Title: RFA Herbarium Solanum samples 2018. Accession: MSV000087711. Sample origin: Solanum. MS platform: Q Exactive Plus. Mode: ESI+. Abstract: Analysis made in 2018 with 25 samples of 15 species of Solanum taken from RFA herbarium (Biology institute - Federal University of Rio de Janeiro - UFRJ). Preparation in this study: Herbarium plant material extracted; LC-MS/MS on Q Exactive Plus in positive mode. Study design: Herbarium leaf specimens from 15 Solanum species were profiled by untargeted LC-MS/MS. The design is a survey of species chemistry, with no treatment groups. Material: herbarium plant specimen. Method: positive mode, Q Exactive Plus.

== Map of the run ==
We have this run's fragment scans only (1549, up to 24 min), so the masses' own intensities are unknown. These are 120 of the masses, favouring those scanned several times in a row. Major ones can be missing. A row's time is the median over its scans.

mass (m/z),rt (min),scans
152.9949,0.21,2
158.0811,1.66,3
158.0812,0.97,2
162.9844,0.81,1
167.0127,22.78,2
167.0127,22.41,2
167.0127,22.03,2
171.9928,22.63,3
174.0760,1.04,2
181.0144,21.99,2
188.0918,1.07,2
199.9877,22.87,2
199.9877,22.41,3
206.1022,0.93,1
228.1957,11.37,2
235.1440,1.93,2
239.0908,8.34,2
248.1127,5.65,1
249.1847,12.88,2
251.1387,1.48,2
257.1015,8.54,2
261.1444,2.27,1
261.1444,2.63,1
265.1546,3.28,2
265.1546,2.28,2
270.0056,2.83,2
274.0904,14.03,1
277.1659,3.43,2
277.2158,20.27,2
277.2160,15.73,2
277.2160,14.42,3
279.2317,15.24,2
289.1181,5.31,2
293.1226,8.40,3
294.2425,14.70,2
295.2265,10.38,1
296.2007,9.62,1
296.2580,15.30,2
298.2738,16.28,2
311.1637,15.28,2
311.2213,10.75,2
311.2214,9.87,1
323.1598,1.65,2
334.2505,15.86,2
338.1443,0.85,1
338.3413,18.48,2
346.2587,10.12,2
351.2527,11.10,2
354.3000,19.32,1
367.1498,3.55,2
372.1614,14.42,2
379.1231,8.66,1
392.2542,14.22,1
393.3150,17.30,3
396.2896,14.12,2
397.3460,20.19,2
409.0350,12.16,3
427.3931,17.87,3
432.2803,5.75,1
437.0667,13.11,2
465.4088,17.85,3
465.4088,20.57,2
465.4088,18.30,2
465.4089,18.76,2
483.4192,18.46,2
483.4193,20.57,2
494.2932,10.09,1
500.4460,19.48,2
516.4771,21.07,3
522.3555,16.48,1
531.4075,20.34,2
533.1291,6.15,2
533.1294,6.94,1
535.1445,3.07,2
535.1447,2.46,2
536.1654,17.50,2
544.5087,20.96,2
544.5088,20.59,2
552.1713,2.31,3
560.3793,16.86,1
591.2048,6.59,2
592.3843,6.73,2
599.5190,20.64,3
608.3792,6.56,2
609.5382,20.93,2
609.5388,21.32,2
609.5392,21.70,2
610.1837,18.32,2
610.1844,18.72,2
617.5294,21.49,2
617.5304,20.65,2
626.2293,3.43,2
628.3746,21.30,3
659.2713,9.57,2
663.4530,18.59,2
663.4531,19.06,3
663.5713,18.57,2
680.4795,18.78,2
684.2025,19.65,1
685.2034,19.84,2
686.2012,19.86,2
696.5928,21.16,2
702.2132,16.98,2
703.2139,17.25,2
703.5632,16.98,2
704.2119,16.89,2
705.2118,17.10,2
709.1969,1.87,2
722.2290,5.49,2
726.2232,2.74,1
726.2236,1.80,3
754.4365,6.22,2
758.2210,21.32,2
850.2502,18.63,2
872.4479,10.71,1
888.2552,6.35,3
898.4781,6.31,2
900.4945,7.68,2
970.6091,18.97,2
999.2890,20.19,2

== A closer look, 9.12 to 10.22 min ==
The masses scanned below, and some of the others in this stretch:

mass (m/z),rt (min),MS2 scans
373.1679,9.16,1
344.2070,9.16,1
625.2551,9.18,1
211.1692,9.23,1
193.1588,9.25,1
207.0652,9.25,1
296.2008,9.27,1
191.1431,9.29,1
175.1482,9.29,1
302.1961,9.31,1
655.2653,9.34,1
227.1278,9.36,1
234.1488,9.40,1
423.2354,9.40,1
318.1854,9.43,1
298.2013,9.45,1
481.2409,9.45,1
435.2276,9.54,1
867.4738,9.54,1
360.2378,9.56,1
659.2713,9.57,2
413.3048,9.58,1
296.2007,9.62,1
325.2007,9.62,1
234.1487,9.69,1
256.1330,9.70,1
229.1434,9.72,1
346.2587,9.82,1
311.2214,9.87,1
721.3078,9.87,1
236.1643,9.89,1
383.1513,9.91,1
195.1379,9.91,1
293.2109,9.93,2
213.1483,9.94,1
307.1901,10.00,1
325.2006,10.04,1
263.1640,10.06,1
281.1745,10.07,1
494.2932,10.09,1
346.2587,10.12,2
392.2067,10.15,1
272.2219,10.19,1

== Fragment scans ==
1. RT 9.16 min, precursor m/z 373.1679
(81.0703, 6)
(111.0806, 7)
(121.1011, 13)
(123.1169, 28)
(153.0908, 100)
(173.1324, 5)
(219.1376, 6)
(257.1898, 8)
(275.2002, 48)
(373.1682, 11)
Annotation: Candidate ion formulas, none certain: C18H29O6S+ 0.61. Assuming C18H29O6S+: assigned ions: 275.2002 C18H27O2+, 219.1376 C14H19O2+, 173.1324 C13H17+, 153.0908 C9H13O2+, 123.1169 C9H15+, 121.1011 C9H13+, 111.0806 C7H11O+, 81.0703 C6H9+.

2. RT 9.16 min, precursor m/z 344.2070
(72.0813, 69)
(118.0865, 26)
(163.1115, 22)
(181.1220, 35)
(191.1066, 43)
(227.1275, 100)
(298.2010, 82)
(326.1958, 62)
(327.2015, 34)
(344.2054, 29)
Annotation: C17H30NO6+; most likely C17H29NO6 as [M+H]+. No structure assigned. Estimated probability 0.99. Class: Carboxylic acids and derivatives.
Peak assignments:
344.2054 = C17H30NO6+ precursor
326.1958 = C17H28NO5+
298.2010 = C16H28NO4+
227.1275 = C12H19O4+
181.1220 = C11H17O2+
163.1115 = C11H15O+
118.0865 = C5H12NO2+
72.0813 = C4H10N+
Structure candidates for C17H29NO6 [M+H]+, most likely first:
CC(C)C(NC(=O)CCC(=O)CCCCCCCC(=O)O)C(=O)O (in silico), p=0.07
CC(C)C(NC(=O)CCCCCCCC(=O)CCC(=O)O)C(=O)O (in silico), p=0.03
something else, p=0.90

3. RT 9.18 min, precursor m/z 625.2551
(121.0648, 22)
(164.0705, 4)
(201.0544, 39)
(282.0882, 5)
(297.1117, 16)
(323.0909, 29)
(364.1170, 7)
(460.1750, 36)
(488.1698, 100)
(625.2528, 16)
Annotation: C36H37N2O8+; most likely C36H36N2O8 as [M+H]+. No structure assigned. Estimated probability 0.96.
Peak assignments:
625.2528 = C36H37N2O8+ precursor
488.1698 = C28H26NO7+
460.1750 = C27H26NO6+
364.1170 = C21H18NO5+
323.0909 = C19H15O5+
297.1117 = C18H17O4+
201.0544 = C12H9O3+
164.0705 = C9H10NO2+
121.0648 = C8H9O+
Structure candidates for C36H36N2O8 [M+H]+, most likely first:
Cannabisin D, COc1cc(C2c3cc(O)c(OC)cc3C=C(C(=O)NCCc3ccc(O)cc3)C2C(=O)NCCc2ccc(O)cc2)ccc1O, p=0.11
COc1cc(C2c3cc(O)c(OC)cc3C(=CC(=O)NCCc3ccc(O)cc3)C2C(=O)NCCc2ccc(O)cc2)ccc1O, p=0.05
Grossamide or its isomer, COc1cc(C2Oc3c(OC)cc(C=CC(=O)NCCc4ccc(O)cc4)cc3C2C(=O)NCCc2ccc(O)cc2)ccc1O, p=0.03
COc1cc(C=C(C(=O)NCCc2ccc(O)cc2)C(=Cc2ccc(O)c(OC)c2)C(=O)NCCc2ccc(O)cc2)ccc1O, p=0.03
something else, p=0.78

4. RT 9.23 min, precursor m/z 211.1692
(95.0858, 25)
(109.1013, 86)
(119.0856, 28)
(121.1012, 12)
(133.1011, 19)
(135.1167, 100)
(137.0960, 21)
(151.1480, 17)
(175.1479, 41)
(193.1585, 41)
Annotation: Composition C13H23O2+; not identified further. Estimated probability 1.00.
Peak assignments:
193.1585 = C13H21O+
175.1479 = C13H19+
151.1480 = C11H19+
137.0960 = C9H13O+
135.1167 = C10H15+
133.1011 = C10H13+
121.1012 = C9H13+
109.1013 = C8H13+
95.0858 = C7H11+

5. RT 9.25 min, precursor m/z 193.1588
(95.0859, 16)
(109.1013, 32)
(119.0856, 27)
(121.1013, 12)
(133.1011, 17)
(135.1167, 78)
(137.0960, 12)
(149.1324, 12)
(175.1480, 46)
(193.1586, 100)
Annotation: Composition C13H21O+; not identified further. Estimated probability 1.00.
Peak assignments:
193.1586 = C13H21O+ precursor
175.1480 = C13H19+
149.1324 = C11H17+
137.0960 = C9H13O+
135.1167 = C10H15+
133.1011 = C10H13+
121.1013 = C9H13+
119.0856 = C9H11+
109.1013 = C8H13+
95.0859 = C7H11+

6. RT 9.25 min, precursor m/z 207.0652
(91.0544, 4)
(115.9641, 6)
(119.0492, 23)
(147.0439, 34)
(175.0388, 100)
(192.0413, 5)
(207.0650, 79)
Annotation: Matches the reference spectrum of Sinapic acid. Formula C11H12O5, ion [M+H-H2O]+, structure C(=CC(=O)O)c1cc(OC)c(O)c(OC)c1. Compound class: Cinnamic acids and derivatives.
Peak assignments:
207.0650 = C11H11O4+ precursor
175.0388 = C10H7O3+
147.0439 = C9H7O2+ coumaroyl acylium
119.0492 = C8H7O+
91.0544 = C7H7+ benzyl/tropylium

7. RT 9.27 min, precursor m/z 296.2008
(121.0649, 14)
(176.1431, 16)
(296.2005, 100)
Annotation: Composition C20H26NO+; not identified further. Estimated probability 0.99.
Peak assignments:
296.2005 = C20H26NO+ precursor
176.1431 = C12H18N+
121.0649 = C8H9O+

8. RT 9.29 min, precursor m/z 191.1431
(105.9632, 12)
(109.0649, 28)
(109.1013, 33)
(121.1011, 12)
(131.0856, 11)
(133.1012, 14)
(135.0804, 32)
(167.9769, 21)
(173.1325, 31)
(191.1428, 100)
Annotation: Composition C13H19O+; not identified further. Estimated probability 1.00.
Peak assignments:
191.1428 = C13H19O+ precursor
173.1325 = C13H17+
135.0804 = C9H11O+
133.1012 = C10H13+
131.0856 = C10H11+
121.1011 = C9H13+
109.1013 = C8H13+
109.0649 = C7H9O+

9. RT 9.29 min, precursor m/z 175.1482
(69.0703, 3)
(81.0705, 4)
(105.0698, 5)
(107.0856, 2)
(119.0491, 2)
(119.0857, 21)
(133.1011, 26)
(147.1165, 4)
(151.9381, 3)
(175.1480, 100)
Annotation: Composition C13H19+; not identified further. Estimated probability 1.00.
Peak assignments:
175.1480 = C13H19+ precursor
147.1165 = C11H15+
133.1011 = C10H13+
119.0857 = C9H11+
107.0856 = C8H11+
105.0698 = C8H9+
81.0705 = C6H9+
69.0703 = C5H9+

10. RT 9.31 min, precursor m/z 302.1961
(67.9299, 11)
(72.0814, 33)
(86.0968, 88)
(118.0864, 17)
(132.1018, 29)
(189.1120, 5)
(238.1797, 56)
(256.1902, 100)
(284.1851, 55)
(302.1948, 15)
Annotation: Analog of 3-hydroxypentanoyl leucine (CCC(O)CC(=O)NC(CC(C)C)C(=O)O); mass difference +70.0419, +C4H6O. (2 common, 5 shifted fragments) Likely C15H27NO5, observed as [M+H]+. The scaffold is a hypothesis.
Peak assignments:
302.1948 = C15H28NO5+ precursor
284.1851 = C15H26NO4+
256.1902 = C14H26NO3+
238.1797 = C14H24NO2+
132.1018 = C6H14NO2+
86.0968 = C5H12N+

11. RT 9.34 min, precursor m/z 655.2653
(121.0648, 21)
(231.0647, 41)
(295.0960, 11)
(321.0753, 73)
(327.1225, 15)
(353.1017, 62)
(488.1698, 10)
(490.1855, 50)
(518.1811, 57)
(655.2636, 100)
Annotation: Level 3: related to the [M+H]+ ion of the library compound, COc1cc(C2c3c(cc(OC)c(O)c3OC)C=C(C(=O)NCCc3ccc(O)cc3)C2C(=O)NCCc2ccc(O)cc2)cc(OC)c1O, with -CH2O (-30.0106 Da). 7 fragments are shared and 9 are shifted. Formula C37H38N2O9, [M+H]+. The formula is firmer than the structure.
Peak assignments:
655.2636 = C37H39N2O9+ precursor
518.1811 = C29H28NO8+
490.1855 = C28H28NO7+
353.1017 = C20H17O6+
327.1225 = C19H19O5+
321.0753 = C19H13O5+
295.0960 = C18H15O4+
231.0647 = C13H11O4+
121.0648 = C8H9O+

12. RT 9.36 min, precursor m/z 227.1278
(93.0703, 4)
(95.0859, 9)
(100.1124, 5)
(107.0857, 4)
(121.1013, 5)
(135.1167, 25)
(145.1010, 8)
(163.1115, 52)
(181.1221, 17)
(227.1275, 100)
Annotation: C12H19O4+; most likely C12H18O4 as [M+H]+. No structure assigned. Estimated probability 0.90.
Peak assignments:
227.1275 = C12H19O4+ precursor
181.1221 = C11H17O2+
163.1115 = C11H15O+
145.1010 = C11H13+
135.1167 = C10H15+
121.1013 = C9H13+
107.0857 = C8H11+
95.0859 = C7H11+
93.0703 = C7H9+

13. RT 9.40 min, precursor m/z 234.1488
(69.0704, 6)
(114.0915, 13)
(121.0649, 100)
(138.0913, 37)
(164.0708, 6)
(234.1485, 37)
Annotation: Composition C14H20NO2+; not identified further. Estimated probability 1.00. Class: Phenols.
Peak assignments:
234.1485 = C14H20NO2+ precursor
164.0708 = C9H10NO2+
138.0913 = C8H12NO+
121.0649 = C8H9O+
114.0915 = C6H12NO+
69.0704 = C5H9+

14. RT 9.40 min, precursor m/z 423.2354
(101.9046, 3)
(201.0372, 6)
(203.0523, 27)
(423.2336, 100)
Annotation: Best ion formula, uncertain: C21H36NaO7+. Estimated probability 0.54.
Peak assignments:
423.2336 = C21H36NaO7+ precursor
203.0523 = C6H12NaO6+
201.0372 = C6H10NaO6+
Structure candidates for C21H36O7 [M+Na]+, most likely first:
Atractyloside C, C=C1CC(O)CC2(C)CCC(C(C)(C)OC3OC(CO)C(O)C(O)C3O)CC12, p=0.11
something else, p=0.89

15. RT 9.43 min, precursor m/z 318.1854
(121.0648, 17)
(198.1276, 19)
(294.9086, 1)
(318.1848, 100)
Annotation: C22H24NO+; most likely C22H23NO as [M+H]+. No structure assigned. Estimated probability 0.71.
Peak assignments:
318.1848 = C22H24NO+ precursor
198.1276 = C14H16N+
121.0648 = C8H9O+

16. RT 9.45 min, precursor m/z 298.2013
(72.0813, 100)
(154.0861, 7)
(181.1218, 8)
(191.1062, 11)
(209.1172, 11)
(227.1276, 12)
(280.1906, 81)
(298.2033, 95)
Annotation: Losses from the precursor: H2O to 280.1906. Fragments with one fitting formula: 154.0861 C8H12NO2+.

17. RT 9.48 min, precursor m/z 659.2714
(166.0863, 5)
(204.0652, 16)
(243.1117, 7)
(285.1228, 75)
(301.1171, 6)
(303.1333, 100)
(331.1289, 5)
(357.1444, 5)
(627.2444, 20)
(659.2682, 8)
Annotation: C35H39N4O9+; most likely C35H38N4O9 as [M+H]+. No structure assigned. Estimated probability 0.90. Class: Tetrapyrroles and derivatives.
Peak assignments:
659.2682 = C35H39N4O9+ precursor
627.2444 = C34H35N4O8+
357.1444 = C19H21N2O5+
331.1289 = C17H19N2O5+
303.1333 = C16H19N2O4+
285.1228 = C16H17N2O3+
204.0652 = C11H10NO3+
166.0863 = C9H12NO2+
Structure candidates for C35H38N4O9 [M+H]+, most likely first:
COC(=O)C1C(=O)c2c([nH]c(Cc3[nH]c(C=O)c(C)c3CCO)c2C)C1c1[nH]c(C=C2NC(=O)C(C3CO3)=C2C)c(C)c1CCC(=O)O (in silico), p=0.20
something else, p=0.80

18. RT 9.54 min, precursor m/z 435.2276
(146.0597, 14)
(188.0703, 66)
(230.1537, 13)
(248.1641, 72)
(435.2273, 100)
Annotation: Composition C26H31N2O4+; not identified further. Estimated probability 0.98.
Peak assignments:
435.2273 = C26H31N2O4+ precursor
248.1641 = C15H22NO2+
230.1537 = C15H20NO+
188.0703 = C11H10NO2+
146.0597 = C9H8NO+

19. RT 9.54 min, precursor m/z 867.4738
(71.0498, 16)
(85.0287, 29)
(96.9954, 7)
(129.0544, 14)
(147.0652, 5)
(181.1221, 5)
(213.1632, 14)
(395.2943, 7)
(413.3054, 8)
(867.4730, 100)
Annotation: Composition C45H71O16+; not identified further. Estimated probability 0.93. Class: Steroids and steroid derivatives.
Peak assignments:
867.4730 = C45H71O16+ precursor
413.3054 = C27H41O3+
395.2943 = C27H39O2+
213.1632 = C16H21+
181.1221 = C11H17O2+
147.0652 = C6H11O4+
129.0544 = C6H9O3+
85.0287 = C4H5O2+
71.0498 = C4H7O+

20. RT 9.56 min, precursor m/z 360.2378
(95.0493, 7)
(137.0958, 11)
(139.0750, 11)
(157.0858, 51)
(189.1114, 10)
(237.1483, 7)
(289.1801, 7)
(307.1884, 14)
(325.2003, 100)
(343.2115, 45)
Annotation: Composition C18H34NO6+; not identified further. Estimated probability 1.00.
Peak assignments:
343.2115 = C18H31O6+
325.2003 = C18H29O5+
289.1801 = C18H25O3+
189.1114 = C9H17O4+
157.0858 = C8H13O3+
139.0750 = C8H11O2+
137.0958 = C9H13O+
95.0493 = C6H7O+

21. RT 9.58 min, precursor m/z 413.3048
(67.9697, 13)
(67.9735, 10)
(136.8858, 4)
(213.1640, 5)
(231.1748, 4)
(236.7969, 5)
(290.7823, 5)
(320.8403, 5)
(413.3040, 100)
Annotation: Composition C27H41O3+; not identified further. A better scan would help confirm this.

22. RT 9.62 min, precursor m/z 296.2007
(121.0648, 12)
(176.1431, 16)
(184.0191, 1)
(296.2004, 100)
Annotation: Composition C20H26NO+; not identified further. Estimated probability 0.99.
Peak assignments:
296.2004 = C20H26NO+ precursor
176.1431 = C12H18N+
121.0648 = C8H9O+

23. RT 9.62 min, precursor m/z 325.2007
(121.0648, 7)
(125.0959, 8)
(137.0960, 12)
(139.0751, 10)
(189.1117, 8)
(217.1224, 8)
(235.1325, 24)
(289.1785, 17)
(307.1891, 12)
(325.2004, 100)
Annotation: Composition C18H29O5+; not identified further. Estimated probability 1.00.
Peak assignments:
325.2004 = C18H29O5+ precursor
235.1325 = C14H19O3+
189.1117 = C9H17O4+
139.0751 = C8H11O2+
137.0960 = C9H13O+
125.0959 = C8H13O+
121.0648 = C8H9O+

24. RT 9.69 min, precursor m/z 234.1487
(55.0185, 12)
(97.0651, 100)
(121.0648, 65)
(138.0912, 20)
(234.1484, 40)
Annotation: Composition C14H20NO2+; not identified further. Estimated probability 1.00. Class: Phenols.
Peak assignments:
234.1484 = C14H20NO2+ precursor
138.0912 = C8H12NO+
121.0648 = C8H9O+
97.0651 = C6H9O+
55.0185 = C3H3O+

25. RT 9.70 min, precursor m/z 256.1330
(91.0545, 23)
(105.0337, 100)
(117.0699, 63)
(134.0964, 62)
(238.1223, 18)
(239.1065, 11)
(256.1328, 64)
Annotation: C16H18NO2+; most likely C16H17NO2 as [M+H]+. No structure assigned. Estimated probability 1.00. Class: Benzene and substituted derivatives.
Peak assignments:
256.1328 = C16H18NO2+ precursor
239.1065 = C16H15O2+
238.1223 = C16H16NO+
134.0964 = C9H12N+
117.0699 = C9H9+
105.0337 = C7H5O+
91.0545 = C7H7+
Structure candidates for C16H17NO2 [M+H]+, most likely first:
N-Benzoyl-L-phenylalaninol, O=C(NC(CO)Cc1ccccc1)c1ccccc1, p=0.42
something else, p=0.58

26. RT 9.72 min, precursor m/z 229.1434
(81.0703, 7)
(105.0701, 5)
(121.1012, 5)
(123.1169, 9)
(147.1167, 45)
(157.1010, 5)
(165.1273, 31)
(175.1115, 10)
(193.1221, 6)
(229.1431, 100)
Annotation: Tentative: FA 12:2;O2 (C12H20O4, [M+H]+). Only the carbons, unsaturation and extra oxygens of the chain are known. Class: fatty acid.
Peak assignments:
229.1431 = C12H21O4+ precursor
193.1221 = C12H17O2+
175.1115 = C12H15O+
165.1273 = C11H17O+
157.1010 = C12H13+
147.1167 = C11H15+
123.1169 = C9H15+
121.1012 = C9H13+
105.0701 = C8H9+
81.0703 = C6H9+

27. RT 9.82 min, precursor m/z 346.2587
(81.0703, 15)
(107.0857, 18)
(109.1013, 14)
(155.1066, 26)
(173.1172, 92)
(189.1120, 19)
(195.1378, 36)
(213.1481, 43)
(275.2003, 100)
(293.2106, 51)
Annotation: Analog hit: FA 18:1;O3 | [M+NH4]+ | delta -2.0157 | -H2. (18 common, 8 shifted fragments) Ion C18H36NO5+, neutral C18H32O5. The formula is firmer than the structure.
Peak assignments:
293.2106 = C18H29O3+
275.2003 = C18H27O2+
213.1481 = C12H21O3+
173.1172 = C9H17O3+
155.1066 = C9H15O2+
109.1013 = C8H13+
107.0857 = C8H11+

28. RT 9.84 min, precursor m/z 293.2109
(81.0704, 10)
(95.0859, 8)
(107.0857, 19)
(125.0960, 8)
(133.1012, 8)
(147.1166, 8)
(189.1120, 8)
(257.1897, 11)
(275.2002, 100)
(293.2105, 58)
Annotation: Composition C18H29O3+; not identified further. Estimated probability 1.00. Class: Fatty Acyls.
Peak assignments:
293.2105 = C18H29O3+ precursor
275.2002 = C18H27O2+
257.1897 = C18H25O+
147.1166 = C11H15+
133.1012 = C10H13+
125.0960 = C8H13O+
107.0857 = C8H11+
95.0859 = C7H11+
81.0704 = C6H9+

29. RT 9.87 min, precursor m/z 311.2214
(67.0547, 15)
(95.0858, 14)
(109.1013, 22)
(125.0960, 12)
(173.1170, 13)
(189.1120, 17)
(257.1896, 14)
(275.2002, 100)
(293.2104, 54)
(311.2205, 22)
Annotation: Elutes with scan 27, and together they fit one molecule, C18H32O5, as [M+NH4]+ there and [M+H-H2O]+ here. That would make the ion C18H31O4+.
Peak assignments:
311.2205 = C18H31O4+ precursor
293.2104 = C18H29O3+
275.2002 = C18H27O2+
257.1896 = C18H25O+
189.1120 = C9H17O4+
173.1170 = C9H17O3+
125.0960 = C8H13O+
109.1013 = C8H13+
95.0858 = C7H11+
67.0547 = C5H7+

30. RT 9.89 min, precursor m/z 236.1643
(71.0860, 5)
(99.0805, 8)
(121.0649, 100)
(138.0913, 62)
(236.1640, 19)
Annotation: Tentatively N-hexanoyltyramine, CCCCCC(=O)NCCc1ccc(O)cc1 (C14H21NO2, [M+H]+). Estimated probability 0.50. Class: Phenols.
Peak assignments:
236.1640 = C14H22NO2+ precursor
138.0913 = C8H12NO+
121.0649 = C8H9O+
99.0805 = C6H11O+
71.0860 = C5H11+
Structure candidates for C14H21NO2 [M+H]+, most likely first:
N-hexanoyltyramine, CCCCCC(=O)NCCc1ccc(O)cc1, p=0.50
something else, p=0.50

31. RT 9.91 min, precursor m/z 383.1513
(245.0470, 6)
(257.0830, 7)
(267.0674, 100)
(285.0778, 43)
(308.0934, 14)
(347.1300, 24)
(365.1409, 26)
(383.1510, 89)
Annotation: Losses from the precursor: H2O to 365.1409, 2 H2O to 347.1300. Candidate ion formulas, none certain: C20H20FN4O3+ 0.26.

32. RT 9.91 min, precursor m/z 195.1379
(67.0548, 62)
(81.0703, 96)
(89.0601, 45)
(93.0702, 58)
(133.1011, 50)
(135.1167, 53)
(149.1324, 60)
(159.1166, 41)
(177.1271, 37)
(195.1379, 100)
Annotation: Composition C12H19O2+; not identified further. Estimated probability 1.00.
Peak assignments:
195.1379 = C12H19O2+ precursor
177.1271 = C12H17O+
159.1166 = C12H15+
149.1324 = C11H17+
135.1167 = C10H15+
133.1011 = C10H13+
93.0702 = C7H9+
81.0703 = C6H9+
67.0548 = C5H7+

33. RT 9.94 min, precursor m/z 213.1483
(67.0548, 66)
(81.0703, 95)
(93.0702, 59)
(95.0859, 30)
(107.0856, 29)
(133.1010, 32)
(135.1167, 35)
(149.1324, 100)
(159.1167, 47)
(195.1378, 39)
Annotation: Composition C12H21O3+; not identified further. Estimated probability 1.00.
Peak assignments:
195.1378 = C12H19O2+
159.1167 = C12H15+
149.1324 = C11H17+
135.1167 = C10H15+
133.1010 = C10H13+
107.0856 = C8H11+
95.0859 = C7H11+
93.0702 = C7H9+
81.0703 = C6H9+
67.0548 = C5H7+
Structure candidates for C12H22O4 [M+H-H2O]+, most likely first:
Dodecanedioic acid, O=C(O)CCCCCCCCCCC(=O)O, p=0.13
something else, p=0.87

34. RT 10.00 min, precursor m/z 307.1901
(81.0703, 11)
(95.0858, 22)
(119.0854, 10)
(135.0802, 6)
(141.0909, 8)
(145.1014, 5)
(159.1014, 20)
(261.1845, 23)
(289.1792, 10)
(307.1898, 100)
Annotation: Composition C18H27O4+; not identified further. Estimated probability 0.99.
Peak assignments:
307.1898 = C18H27O4+ precursor
289.1792 = C18H25O3+
261.1845 = C17H25O2+
159.1014 = C8H15O3+
145.1014 = C11H13+
141.0909 = C8H13O2+
135.0802 = C9H11O+
119.0854 = C9H11+
95.0858 = C7H11+
81.0703 = C6H9+

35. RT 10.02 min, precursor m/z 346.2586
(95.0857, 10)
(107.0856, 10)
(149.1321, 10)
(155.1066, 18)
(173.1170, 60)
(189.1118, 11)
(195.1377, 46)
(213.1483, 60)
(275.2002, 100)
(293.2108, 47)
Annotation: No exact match. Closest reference: FA 18:1;O3 ([M+NH4]+ 348.2744), shifted by -2.0157 (-H2). (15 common, 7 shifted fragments) That gives C18H32O5 ([M+NH4]+). Treat the relationship as a lead only.
Peak assignments:
293.2108 = C18H29O3+
275.2002 = C18H27O2+
213.1483 = C12H21O3+
173.1170 = C9H17O3+
155.1066 = C9H15O2+
149.1321 = C11H17+
107.0856 = C8H11+

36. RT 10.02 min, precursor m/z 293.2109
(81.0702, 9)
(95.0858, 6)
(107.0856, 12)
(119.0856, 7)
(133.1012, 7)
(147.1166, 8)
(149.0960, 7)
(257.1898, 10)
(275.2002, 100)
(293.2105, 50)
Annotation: Composition C18H29O3+; not identified further. Estimated probability 1.00. Class: Fatty Acyls.
Peak assignments:
293.2105 = C18H29O3+ precursor
275.2002 = C18H27O2+
257.1898 = C18H25O+
149.0960 = C10H13O+
147.1166 = C11H15+
133.1012 = C10H13+
119.0856 = C9H11+
107.0856 = C8H11+
95.0858 = C7H11+
81.0702 = C6H9+

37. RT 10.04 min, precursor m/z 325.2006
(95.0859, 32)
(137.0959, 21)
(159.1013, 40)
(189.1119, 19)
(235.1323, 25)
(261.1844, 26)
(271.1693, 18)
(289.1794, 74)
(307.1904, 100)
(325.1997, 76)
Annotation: Composition C18H29O5+; not identified further. Estimated probability 0.96.
Peak assignments:
325.1997 = C18H29O5+ precursor
307.1904 = C18H27O4+
289.1794 = C18H25O3+
271.1693 = C18H23O2+
261.1844 = C17H25O2+
235.1323 = C14H19O3+
189.1119 = C9H17O4+
159.1013 = C8H15O3+
137.0959 = C9H13O+
95.0859 = C7H11+

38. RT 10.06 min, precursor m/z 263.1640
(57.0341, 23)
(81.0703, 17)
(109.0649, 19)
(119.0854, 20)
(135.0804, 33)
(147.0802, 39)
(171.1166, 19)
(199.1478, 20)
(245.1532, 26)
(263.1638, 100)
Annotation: Composition C16H23O3+; not identified further. Estimated probability 1.00.
Peak assignments:
263.1638 = C16H23O3+ precursor
245.1532 = C16H21O2+
199.1478 = C15H19+
171.1166 = C13H15+
147.0802 = C10H11O+
135.0804 = C9H11O+
119.0854 = C9H11+
109.0649 = C7H9O+
81.0703 = C6H9+
57.0341 = C3H5O+

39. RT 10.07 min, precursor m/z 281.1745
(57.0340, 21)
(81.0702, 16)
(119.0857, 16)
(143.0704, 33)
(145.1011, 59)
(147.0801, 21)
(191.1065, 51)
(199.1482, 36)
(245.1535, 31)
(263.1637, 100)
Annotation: C16H25O4+; most likely C16H24O4 as [M+H]+. No structure assigned. Estimated probability 0.82.
Peak assignments:
263.1637 = C16H23O3+
245.1535 = C16H21O2+
199.1482 = C15H19+
191.1065 = C12H15O2+
147.0801 = C10H11O+
145.1011 = C11H13+
143.0704 = C7H11O3+
119.0857 = C9H11+
81.0702 = C6H9+
57.0340 = C3H5O+
Structure candidates for C16H24O4 [M+H]+, most likely first:
CCC(=O)C=CC1CCC(O)C1CC=CCCC(=O)O, p=0.07
CC1CCCC=CC2CC(O)CC2C(O)C=CC(=O)O1, p=0.07
something else, p=0.86

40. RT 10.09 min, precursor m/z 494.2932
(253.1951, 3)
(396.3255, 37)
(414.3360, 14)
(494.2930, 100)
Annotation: C27H44NO5S+; most likely C27H43NO5S as [M+H]+. No structure assigned. Estimated probability 0.85. Class: Steroids and steroid derivatives.
Peak assignments:
494.2930 = C27H44NO5S+ precursor
414.3360 = C27H44NO2+
396.3255 = C27H42NO+
253.1951 = C19H25+
Structure candidates for C27H43NO5S [M+H]+, most likely first:
CC1CCC2(NC1)OC1CC3C4CC=C5CC(OS(=O)(=O)O)CCC5(C)C4CCC3(C)C1C2C (in silico), p=0.14
something else, p=0.86

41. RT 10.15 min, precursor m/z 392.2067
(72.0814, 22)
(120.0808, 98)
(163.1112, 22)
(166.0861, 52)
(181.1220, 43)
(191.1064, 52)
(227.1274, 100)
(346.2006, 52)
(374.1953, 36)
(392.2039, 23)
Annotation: C21H30NO6+; most likely C21H29NO6 as [M+H]+. No structure assigned. Estimated probability 0.98. Class: Carboxylic acids and derivatives.
Peak assignments:
392.2039 = C21H30NO6+ precursor
374.1953 = C21H28NO5+
346.2006 = C20H28NO4+
227.1274 = C12H19O4+
191.1064 = C12H15O2+
181.1220 = C11H17O2+
166.0861 = C9H12NO2+
163.1112 = C11H15O+
120.0808 = C8H10N+
72.0814 = C4H10N+
Structure candidates for C21H29NO6 [M+H]+, most likely first:
O=C(O)CCCCCCCC(=O)CCC(=O)NC(Cc1ccccc1)C(=O)O (in silico), p=0.12
something else, p=0.88

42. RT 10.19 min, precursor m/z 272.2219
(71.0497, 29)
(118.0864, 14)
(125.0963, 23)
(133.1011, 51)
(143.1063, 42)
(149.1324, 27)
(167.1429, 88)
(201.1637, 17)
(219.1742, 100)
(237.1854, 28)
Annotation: C15H30NO3+; most likely C15H26O3 as [M+NH4]+. No structure assigned. Estimated probability 0.92.
Peak assignments:
237.1854 = C15H25O2+
219.1742 = C15H23O+
201.1637 = C15H21+
167.1429 = C11H19O+
149.1324 = C11H17+
143.1063 = C8H15O2+
133.1011 = C10H13+
125.0963 = C8H13O+
71.0497 = C4H7O+

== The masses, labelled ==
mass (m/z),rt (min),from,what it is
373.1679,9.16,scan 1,unlabelled
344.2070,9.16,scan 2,probably C17H29NO6 [M+H]+
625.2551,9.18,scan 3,probably C36H36N2O8 [M+H]+
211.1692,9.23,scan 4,C13H23O2+
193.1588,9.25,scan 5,C13H21O+
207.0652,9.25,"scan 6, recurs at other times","putatively Sinapic acid, C11H12O5 [M+H-H2O]+ (perhaps background, or a peak's tail)"
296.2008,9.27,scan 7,C20H26NO+
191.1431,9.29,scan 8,C13H19O+
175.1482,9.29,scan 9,C13H19+
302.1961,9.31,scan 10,probably C15H27NO5 [M+H]+
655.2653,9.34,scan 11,probably C37H38N2O9 [M+H]+
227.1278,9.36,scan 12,probably C12H18O4 [M+H]+
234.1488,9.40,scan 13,C14H20NO2+
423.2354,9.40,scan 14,tentatively C21H36NaO7+
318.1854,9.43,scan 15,probably C22H23NO [M+H]+
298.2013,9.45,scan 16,unlabelled
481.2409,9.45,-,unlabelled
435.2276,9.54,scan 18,C26H31N2O4+
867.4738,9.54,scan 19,C45H71O16+
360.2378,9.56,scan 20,C18H34NO6+
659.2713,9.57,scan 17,probably C35H38N4O9 [M+H]+
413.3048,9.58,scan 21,probably C27H41O3+
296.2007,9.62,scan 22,C20H26NO+
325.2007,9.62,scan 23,C18H29O5+
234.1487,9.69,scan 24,C14H20NO2+
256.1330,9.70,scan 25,probably C16H17NO2 [M+H]+
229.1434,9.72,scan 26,"tentatively FA 12:2;O2 or an isomer, C12H20O4 [M+H]+"
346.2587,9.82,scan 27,probably C18H32O5 [M+NH4]+
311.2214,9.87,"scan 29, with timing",probably [M+H-H2O]+ of the molecule that gives 346.2587 (C18H32O5)
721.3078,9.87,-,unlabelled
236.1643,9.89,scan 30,"tentatively N-hexanoyltyramine, C14H21NO2 [M+H]+"
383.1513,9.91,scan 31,unlabelled
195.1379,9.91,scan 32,C12H19O2+
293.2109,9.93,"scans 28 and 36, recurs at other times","C18H29O3+ (perhaps background, or a peak's tail)"
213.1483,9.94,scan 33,C12H21O3+
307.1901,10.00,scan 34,C18H27O4+
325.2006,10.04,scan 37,C18H29O5+
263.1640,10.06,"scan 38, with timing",probably [M+H-H2O]+ of the molecule that gives 281.1745 (C16H24O4)
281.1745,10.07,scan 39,probably C16H24O4 [M+H]+
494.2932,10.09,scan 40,probably C27H43NO5S [M+H]+
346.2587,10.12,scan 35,probably C18H32O5 [M+NH4]+
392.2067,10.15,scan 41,probably C21H29NO6 [M+H]+
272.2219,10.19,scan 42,probably C15H26O3 [M+NH4]+

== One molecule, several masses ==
- At 9.82 min, 2 masses probably come from one molecule, C18H32O5: 346.2587 [M+NH4]+ and 311.2214 [M+H-H2O]+.
- At 10.07 min, 2 masses probably come from one molecule, C16H24O4: 281.1745 [M+H]+ and 263.1640 [M+H-H2O]+.